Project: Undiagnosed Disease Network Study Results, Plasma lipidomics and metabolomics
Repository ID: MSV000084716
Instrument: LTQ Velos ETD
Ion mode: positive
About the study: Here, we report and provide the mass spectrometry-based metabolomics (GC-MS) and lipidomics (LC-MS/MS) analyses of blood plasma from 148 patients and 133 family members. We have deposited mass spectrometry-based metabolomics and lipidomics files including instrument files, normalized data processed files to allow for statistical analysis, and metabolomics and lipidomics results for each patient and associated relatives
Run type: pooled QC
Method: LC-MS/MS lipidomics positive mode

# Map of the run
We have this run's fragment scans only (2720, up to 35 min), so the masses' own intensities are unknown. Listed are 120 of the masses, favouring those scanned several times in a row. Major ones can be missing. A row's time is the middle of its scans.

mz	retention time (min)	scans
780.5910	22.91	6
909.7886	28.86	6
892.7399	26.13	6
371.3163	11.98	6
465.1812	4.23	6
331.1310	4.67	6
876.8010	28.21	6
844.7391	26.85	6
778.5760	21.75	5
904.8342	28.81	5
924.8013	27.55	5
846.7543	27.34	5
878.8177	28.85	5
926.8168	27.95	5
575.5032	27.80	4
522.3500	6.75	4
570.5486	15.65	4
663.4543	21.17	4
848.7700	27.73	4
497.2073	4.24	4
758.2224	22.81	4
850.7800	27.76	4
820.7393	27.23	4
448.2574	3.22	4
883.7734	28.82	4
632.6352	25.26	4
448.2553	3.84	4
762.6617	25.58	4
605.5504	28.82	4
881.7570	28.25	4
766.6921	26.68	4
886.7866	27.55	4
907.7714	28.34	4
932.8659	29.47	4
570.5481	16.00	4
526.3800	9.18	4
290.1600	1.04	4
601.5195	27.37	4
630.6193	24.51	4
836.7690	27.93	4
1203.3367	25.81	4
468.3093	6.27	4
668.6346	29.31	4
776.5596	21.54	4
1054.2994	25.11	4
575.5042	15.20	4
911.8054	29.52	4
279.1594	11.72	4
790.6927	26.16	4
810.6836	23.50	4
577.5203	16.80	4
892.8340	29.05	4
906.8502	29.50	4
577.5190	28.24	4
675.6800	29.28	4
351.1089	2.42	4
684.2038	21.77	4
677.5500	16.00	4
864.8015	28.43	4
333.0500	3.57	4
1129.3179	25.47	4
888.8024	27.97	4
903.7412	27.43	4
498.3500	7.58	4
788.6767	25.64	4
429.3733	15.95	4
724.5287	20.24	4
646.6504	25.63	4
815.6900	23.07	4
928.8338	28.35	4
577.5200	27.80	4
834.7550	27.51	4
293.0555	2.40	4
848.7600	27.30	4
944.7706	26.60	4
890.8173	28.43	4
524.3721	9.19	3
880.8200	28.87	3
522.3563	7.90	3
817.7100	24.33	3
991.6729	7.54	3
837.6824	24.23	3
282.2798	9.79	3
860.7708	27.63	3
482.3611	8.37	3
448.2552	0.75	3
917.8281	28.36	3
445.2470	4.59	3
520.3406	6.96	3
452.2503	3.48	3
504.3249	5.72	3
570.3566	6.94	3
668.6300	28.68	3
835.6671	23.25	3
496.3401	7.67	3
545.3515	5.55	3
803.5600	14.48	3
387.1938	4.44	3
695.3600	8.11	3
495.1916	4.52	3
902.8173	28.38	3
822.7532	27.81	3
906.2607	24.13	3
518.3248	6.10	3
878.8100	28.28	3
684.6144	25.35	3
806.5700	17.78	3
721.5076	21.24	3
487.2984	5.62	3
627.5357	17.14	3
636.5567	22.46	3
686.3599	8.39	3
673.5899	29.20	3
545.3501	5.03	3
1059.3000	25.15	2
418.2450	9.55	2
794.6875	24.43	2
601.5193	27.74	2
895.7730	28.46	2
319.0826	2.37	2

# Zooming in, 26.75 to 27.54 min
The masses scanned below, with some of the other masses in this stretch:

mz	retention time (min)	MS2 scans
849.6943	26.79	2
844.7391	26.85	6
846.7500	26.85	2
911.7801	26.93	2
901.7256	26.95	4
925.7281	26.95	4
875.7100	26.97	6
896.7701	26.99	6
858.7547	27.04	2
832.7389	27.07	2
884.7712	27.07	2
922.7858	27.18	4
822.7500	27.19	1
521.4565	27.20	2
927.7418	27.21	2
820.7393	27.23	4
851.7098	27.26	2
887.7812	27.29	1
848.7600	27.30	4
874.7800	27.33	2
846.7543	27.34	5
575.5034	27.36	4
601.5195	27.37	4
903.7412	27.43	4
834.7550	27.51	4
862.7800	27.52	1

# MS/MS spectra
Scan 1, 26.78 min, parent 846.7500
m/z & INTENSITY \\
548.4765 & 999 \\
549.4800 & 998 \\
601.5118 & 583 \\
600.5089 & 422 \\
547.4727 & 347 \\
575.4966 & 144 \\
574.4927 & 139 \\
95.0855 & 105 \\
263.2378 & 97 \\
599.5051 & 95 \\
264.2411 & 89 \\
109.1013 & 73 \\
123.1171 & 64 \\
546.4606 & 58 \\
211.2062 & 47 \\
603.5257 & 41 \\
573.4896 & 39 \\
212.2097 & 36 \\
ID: Ion formula probably C53H98NO6+. The selected precursor is its M+2 isotope peak.

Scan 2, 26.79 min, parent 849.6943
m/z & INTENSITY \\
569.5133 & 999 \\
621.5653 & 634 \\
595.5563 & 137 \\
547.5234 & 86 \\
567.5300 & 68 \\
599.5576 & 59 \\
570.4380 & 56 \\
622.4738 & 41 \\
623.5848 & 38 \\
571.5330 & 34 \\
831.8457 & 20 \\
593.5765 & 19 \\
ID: Ion formula probably C53H94NaO6+.

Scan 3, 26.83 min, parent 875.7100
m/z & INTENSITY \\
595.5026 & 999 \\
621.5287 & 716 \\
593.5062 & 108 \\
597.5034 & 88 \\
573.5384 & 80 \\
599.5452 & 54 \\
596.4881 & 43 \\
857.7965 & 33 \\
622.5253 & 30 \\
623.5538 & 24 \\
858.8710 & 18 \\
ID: Ion formula C55H96NaO6+; adduct and structure open. A better scan would help confirm this.

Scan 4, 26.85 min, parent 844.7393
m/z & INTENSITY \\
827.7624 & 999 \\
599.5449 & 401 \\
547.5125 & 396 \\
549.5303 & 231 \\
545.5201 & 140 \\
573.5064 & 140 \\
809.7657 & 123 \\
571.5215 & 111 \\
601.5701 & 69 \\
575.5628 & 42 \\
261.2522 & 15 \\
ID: Ion formula C53H98NO6+; adduct and structure open. A better scan would help confirm this.

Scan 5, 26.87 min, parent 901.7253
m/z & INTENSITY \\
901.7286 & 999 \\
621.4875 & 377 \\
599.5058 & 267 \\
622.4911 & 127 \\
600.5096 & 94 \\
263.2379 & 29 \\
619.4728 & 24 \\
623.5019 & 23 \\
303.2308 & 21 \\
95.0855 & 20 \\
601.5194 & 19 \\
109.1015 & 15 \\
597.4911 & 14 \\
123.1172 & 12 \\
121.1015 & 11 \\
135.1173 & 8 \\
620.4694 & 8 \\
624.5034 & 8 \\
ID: Fragments: 599.5058 C39H67O4+, 303.2308 C18H32NaO2+, 263.2379 C18H31O+, 95.0855 C7H11+. Ion formula probably C57H98NaO6+.

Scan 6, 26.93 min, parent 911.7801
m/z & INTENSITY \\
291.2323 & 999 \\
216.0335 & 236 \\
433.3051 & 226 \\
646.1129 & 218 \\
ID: Ion formula probably C57H103N2O6+. This ion alone may not settle the call.

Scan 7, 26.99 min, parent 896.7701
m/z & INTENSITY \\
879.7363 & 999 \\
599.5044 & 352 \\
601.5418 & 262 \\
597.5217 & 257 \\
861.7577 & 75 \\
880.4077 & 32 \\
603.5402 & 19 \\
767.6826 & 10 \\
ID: Fragments: 601.5418 C36H73O6+, 599.5044 C39H67O4+. Ion formula C57H102NO6+; adduct and structure open.

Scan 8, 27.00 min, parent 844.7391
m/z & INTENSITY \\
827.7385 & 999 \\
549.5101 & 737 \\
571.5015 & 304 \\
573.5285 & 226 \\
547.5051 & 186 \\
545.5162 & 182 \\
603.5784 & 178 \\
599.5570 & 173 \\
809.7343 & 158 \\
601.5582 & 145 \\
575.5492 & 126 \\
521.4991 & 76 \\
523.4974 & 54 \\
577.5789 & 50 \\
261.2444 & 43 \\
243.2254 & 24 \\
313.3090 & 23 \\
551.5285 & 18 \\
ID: Fragment formulas: 601.5582 C40H73O3+, 545.5162 C33H69O5+. Ion formula probably C53H98NO6+.

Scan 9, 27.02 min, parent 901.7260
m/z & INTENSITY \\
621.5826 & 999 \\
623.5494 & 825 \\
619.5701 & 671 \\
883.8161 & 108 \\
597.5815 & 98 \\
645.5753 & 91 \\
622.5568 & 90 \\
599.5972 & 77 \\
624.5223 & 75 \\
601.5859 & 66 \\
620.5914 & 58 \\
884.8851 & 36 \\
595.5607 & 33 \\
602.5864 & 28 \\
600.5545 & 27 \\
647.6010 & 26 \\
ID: Ion C57H98NaO6+, likely [M+Na]+ of C57H98O6; structure open. A better scan would help confirm this.

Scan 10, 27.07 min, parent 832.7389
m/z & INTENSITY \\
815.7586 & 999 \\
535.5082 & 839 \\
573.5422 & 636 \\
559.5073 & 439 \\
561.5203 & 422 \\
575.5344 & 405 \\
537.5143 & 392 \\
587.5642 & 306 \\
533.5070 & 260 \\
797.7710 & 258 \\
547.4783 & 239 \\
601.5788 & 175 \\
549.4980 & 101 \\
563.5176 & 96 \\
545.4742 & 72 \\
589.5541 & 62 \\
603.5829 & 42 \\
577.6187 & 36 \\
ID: Assigned ions: 559.5073 C37H67O3+, 535.5082 C35H67O3+. Ion formula probably C52H98NO6+.

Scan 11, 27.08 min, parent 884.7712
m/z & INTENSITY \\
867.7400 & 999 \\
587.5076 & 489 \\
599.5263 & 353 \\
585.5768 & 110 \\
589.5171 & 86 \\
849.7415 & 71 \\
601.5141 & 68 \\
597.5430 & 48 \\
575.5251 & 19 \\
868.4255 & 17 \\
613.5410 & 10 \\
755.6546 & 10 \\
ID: Ion formula probably C56H102NO6+. A better scan would help confirm this.

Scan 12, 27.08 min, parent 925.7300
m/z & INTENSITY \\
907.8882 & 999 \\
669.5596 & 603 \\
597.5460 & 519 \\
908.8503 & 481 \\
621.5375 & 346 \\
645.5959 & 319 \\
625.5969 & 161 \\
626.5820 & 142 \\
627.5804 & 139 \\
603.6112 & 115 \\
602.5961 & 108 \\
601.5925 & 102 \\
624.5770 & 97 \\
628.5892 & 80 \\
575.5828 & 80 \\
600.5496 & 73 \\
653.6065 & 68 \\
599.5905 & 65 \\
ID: Ion formula C59H98NaO6+; adduct and structure open. Likely class: Glycerolipids. A better scan would help confirm this.

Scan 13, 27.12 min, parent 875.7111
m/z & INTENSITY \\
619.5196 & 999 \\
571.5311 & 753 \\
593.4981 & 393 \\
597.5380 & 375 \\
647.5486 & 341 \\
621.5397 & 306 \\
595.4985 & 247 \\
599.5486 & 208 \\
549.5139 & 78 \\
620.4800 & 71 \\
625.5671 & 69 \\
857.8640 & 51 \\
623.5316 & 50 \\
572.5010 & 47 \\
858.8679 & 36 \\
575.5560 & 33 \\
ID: Ion formula C55H96NaO6+; adduct and structure open. A better scan would help confirm this.

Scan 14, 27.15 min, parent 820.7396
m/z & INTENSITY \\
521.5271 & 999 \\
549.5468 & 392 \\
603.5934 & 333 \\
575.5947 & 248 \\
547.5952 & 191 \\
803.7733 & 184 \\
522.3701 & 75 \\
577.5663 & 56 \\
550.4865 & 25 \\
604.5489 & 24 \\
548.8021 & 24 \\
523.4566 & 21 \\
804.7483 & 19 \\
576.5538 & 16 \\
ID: Ion formula probably C51H98NO6+.

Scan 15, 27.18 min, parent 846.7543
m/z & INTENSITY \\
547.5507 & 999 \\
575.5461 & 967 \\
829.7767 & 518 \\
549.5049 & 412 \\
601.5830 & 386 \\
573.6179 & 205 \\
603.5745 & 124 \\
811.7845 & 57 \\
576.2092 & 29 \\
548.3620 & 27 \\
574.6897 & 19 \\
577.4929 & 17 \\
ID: Ion formula C53H100NO6+; adduct and structure open. A better scan would help confirm this.

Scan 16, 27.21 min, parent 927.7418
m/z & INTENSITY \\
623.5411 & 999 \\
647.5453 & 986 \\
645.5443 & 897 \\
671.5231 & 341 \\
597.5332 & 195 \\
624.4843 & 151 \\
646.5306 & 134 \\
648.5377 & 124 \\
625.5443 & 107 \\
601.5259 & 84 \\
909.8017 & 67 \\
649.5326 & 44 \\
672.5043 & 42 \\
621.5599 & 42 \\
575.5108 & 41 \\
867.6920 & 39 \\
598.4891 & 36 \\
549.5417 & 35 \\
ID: Ion C59H100NaO6+, likely [M+Na]+ of C59H100O6; structure open. A better scan would help confirm this.

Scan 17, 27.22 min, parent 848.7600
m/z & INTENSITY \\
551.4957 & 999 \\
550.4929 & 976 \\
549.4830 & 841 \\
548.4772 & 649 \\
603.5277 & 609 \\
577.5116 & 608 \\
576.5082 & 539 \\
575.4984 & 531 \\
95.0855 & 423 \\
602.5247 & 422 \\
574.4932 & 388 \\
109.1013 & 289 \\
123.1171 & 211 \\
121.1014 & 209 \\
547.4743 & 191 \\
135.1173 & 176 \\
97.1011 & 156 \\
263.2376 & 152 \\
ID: Ion formula probably C53H100NO6+. The selected precursor is its M+2 isotope peak.

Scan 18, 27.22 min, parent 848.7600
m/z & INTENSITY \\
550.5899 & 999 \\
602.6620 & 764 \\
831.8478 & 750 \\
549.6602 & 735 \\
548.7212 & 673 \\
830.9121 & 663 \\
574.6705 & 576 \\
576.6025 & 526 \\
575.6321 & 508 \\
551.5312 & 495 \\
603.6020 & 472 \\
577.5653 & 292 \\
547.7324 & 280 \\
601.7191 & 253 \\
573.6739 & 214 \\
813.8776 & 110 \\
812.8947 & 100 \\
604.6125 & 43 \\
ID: Ion formula probably C53H100NO6+. The selected precursor is its M+2 isotope peak.

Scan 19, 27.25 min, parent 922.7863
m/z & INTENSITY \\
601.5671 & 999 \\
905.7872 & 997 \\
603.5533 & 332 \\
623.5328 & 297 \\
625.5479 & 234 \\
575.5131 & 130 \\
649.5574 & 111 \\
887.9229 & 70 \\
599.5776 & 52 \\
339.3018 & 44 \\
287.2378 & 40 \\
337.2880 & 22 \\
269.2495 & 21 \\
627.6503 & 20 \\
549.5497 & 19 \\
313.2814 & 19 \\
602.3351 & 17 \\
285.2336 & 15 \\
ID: Elutes with scan 16, and the two masses fit one molecule, C59H100O6, as [M+Na]+ there and [M+NH4]+ here. So this ion is probably C59H104NO6+.

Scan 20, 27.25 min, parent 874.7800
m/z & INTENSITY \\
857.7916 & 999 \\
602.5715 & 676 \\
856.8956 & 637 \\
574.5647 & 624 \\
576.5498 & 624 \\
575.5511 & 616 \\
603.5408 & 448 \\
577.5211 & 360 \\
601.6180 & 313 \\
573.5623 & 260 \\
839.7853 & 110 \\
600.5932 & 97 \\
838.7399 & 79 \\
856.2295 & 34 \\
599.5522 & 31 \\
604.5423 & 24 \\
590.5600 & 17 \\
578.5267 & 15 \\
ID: Ion formula probably C55H102NO6+. The selected precursor is its M+2 isotope peak.

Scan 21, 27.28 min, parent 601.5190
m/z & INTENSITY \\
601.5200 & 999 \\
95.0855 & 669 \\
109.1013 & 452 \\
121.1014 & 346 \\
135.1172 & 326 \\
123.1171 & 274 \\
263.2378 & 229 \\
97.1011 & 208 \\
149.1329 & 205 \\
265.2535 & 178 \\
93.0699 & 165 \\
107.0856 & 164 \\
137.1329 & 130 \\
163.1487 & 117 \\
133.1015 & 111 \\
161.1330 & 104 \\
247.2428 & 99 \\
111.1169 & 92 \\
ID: Assigned ions: 121.1014 C9H13+, 109.1013 C8H13+, 95.0855 C7H11+. Ion formula probably C39H69O4+.

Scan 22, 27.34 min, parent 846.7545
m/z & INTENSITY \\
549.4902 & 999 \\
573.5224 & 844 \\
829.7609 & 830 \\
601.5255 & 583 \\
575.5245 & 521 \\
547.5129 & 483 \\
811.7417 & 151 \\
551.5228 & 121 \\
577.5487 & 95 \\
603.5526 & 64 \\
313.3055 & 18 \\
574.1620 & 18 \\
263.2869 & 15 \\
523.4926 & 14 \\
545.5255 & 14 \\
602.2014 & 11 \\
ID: Peaks explained: 575.5245 C34H71O6+, 573.5224 C38H69O3+, 549.4902 C35H65O4+. Ion formula probably C53H100NO6+.

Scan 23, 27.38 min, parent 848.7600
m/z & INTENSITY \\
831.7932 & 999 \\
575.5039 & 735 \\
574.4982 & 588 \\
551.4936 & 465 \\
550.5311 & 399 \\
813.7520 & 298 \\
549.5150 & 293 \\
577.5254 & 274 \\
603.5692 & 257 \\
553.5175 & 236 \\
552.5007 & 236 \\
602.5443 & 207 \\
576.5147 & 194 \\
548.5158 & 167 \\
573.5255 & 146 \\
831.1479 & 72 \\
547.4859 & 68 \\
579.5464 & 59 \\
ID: Ion formula probably C53H100NO6+. The selected precursor is its M+2 isotope peak.

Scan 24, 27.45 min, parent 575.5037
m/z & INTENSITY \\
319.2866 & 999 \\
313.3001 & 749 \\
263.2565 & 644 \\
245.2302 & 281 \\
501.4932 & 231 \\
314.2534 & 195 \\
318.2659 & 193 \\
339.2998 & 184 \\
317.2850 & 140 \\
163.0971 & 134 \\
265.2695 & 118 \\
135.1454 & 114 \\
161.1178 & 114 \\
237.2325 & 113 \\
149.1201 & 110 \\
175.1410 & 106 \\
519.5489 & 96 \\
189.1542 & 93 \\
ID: Fragment formulas: 317.2850 C22H37O+, 163.0971 C7H15O4+, 161.1178 C8H17O3+. Ion formula probably C37H67O4+.

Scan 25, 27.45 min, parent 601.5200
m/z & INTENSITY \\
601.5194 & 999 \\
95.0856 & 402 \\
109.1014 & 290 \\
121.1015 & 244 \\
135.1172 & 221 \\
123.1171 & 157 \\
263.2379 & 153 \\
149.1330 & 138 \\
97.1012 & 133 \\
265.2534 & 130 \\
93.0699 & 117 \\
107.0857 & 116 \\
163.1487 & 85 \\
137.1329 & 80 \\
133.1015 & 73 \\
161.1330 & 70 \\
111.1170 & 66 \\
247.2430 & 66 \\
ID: Peaks explained: 263.2379 C18H31O+, 135.1172 C10H15+, 123.1171 C9H15+, 121.1015 C9H13+, 109.1014 C8H13+, 95.0856 C7H11+. Ion formula probably C39H69O4+.

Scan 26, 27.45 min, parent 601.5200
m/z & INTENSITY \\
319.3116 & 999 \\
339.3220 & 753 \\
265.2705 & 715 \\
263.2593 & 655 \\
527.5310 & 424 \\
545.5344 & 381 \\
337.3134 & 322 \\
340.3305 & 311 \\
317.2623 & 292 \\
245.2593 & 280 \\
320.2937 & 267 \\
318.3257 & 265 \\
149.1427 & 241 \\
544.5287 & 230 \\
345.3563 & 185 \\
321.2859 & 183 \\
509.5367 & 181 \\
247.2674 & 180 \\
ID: Ion formula probably C39H69O4+. A better scan would help confirm this.

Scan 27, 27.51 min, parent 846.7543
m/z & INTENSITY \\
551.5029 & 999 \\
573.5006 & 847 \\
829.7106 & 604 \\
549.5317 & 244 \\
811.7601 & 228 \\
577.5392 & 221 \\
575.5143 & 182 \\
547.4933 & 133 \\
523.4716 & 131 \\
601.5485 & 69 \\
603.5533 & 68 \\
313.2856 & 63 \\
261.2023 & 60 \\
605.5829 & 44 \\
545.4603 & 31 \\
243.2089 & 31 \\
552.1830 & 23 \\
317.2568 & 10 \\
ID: Ion formula probably C53H100NO6+.

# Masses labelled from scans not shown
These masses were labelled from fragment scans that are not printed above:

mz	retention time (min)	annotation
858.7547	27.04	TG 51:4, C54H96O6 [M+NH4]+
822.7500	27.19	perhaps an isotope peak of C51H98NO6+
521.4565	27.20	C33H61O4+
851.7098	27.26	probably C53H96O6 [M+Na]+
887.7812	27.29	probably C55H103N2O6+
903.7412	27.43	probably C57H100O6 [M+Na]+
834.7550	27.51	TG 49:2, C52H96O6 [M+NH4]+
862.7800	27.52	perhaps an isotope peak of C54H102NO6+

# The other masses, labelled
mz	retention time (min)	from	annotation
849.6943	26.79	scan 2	tentatively C53H94NaO6+
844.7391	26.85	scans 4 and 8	probably C53H98NO6+
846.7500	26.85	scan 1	perhaps an isotope peak of C53H98NO6+
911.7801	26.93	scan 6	tentatively C57H103N2O6+
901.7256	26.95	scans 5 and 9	probably C57H98O6 [M+Na]+
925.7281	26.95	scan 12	probably C59H98NaO6+
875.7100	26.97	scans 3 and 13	probably C55H96NaO6+
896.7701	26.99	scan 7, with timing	probably [M+NH4]+ of the molecule that gives 901.7256 (C57H98O6)
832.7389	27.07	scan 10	tentatively C52H98NO6+
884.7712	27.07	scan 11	tentatively C56H102NO6+
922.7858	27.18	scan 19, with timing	probably [M+NH4]+ of the molecule that gives 927.7418 (C59H100O6)
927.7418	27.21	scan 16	probably C59H100O6 [M+Na]+
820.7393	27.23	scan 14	tentatively C51H98NO6+
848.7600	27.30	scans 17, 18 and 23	perhaps an isotope peak of C53H100NO6+
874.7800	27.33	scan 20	perhaps an isotope peak of C55H102NO6+
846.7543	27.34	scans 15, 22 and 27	probably C53H100NO6+
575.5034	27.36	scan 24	tentatively C37H67O4+
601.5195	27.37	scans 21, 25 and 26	tentatively C39H69O4+

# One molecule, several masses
- At 26.95 min, 2 masses probably come from one molecule, C57H98O6: 901.7256 [M+Na]+ and 896.7701 [M+NH4]+.
- At 27.21 min, 2 masses probably come from one molecule, C59H100O6: 927.7418 [M+Na]+ and 922.7858 [M+NH4]+.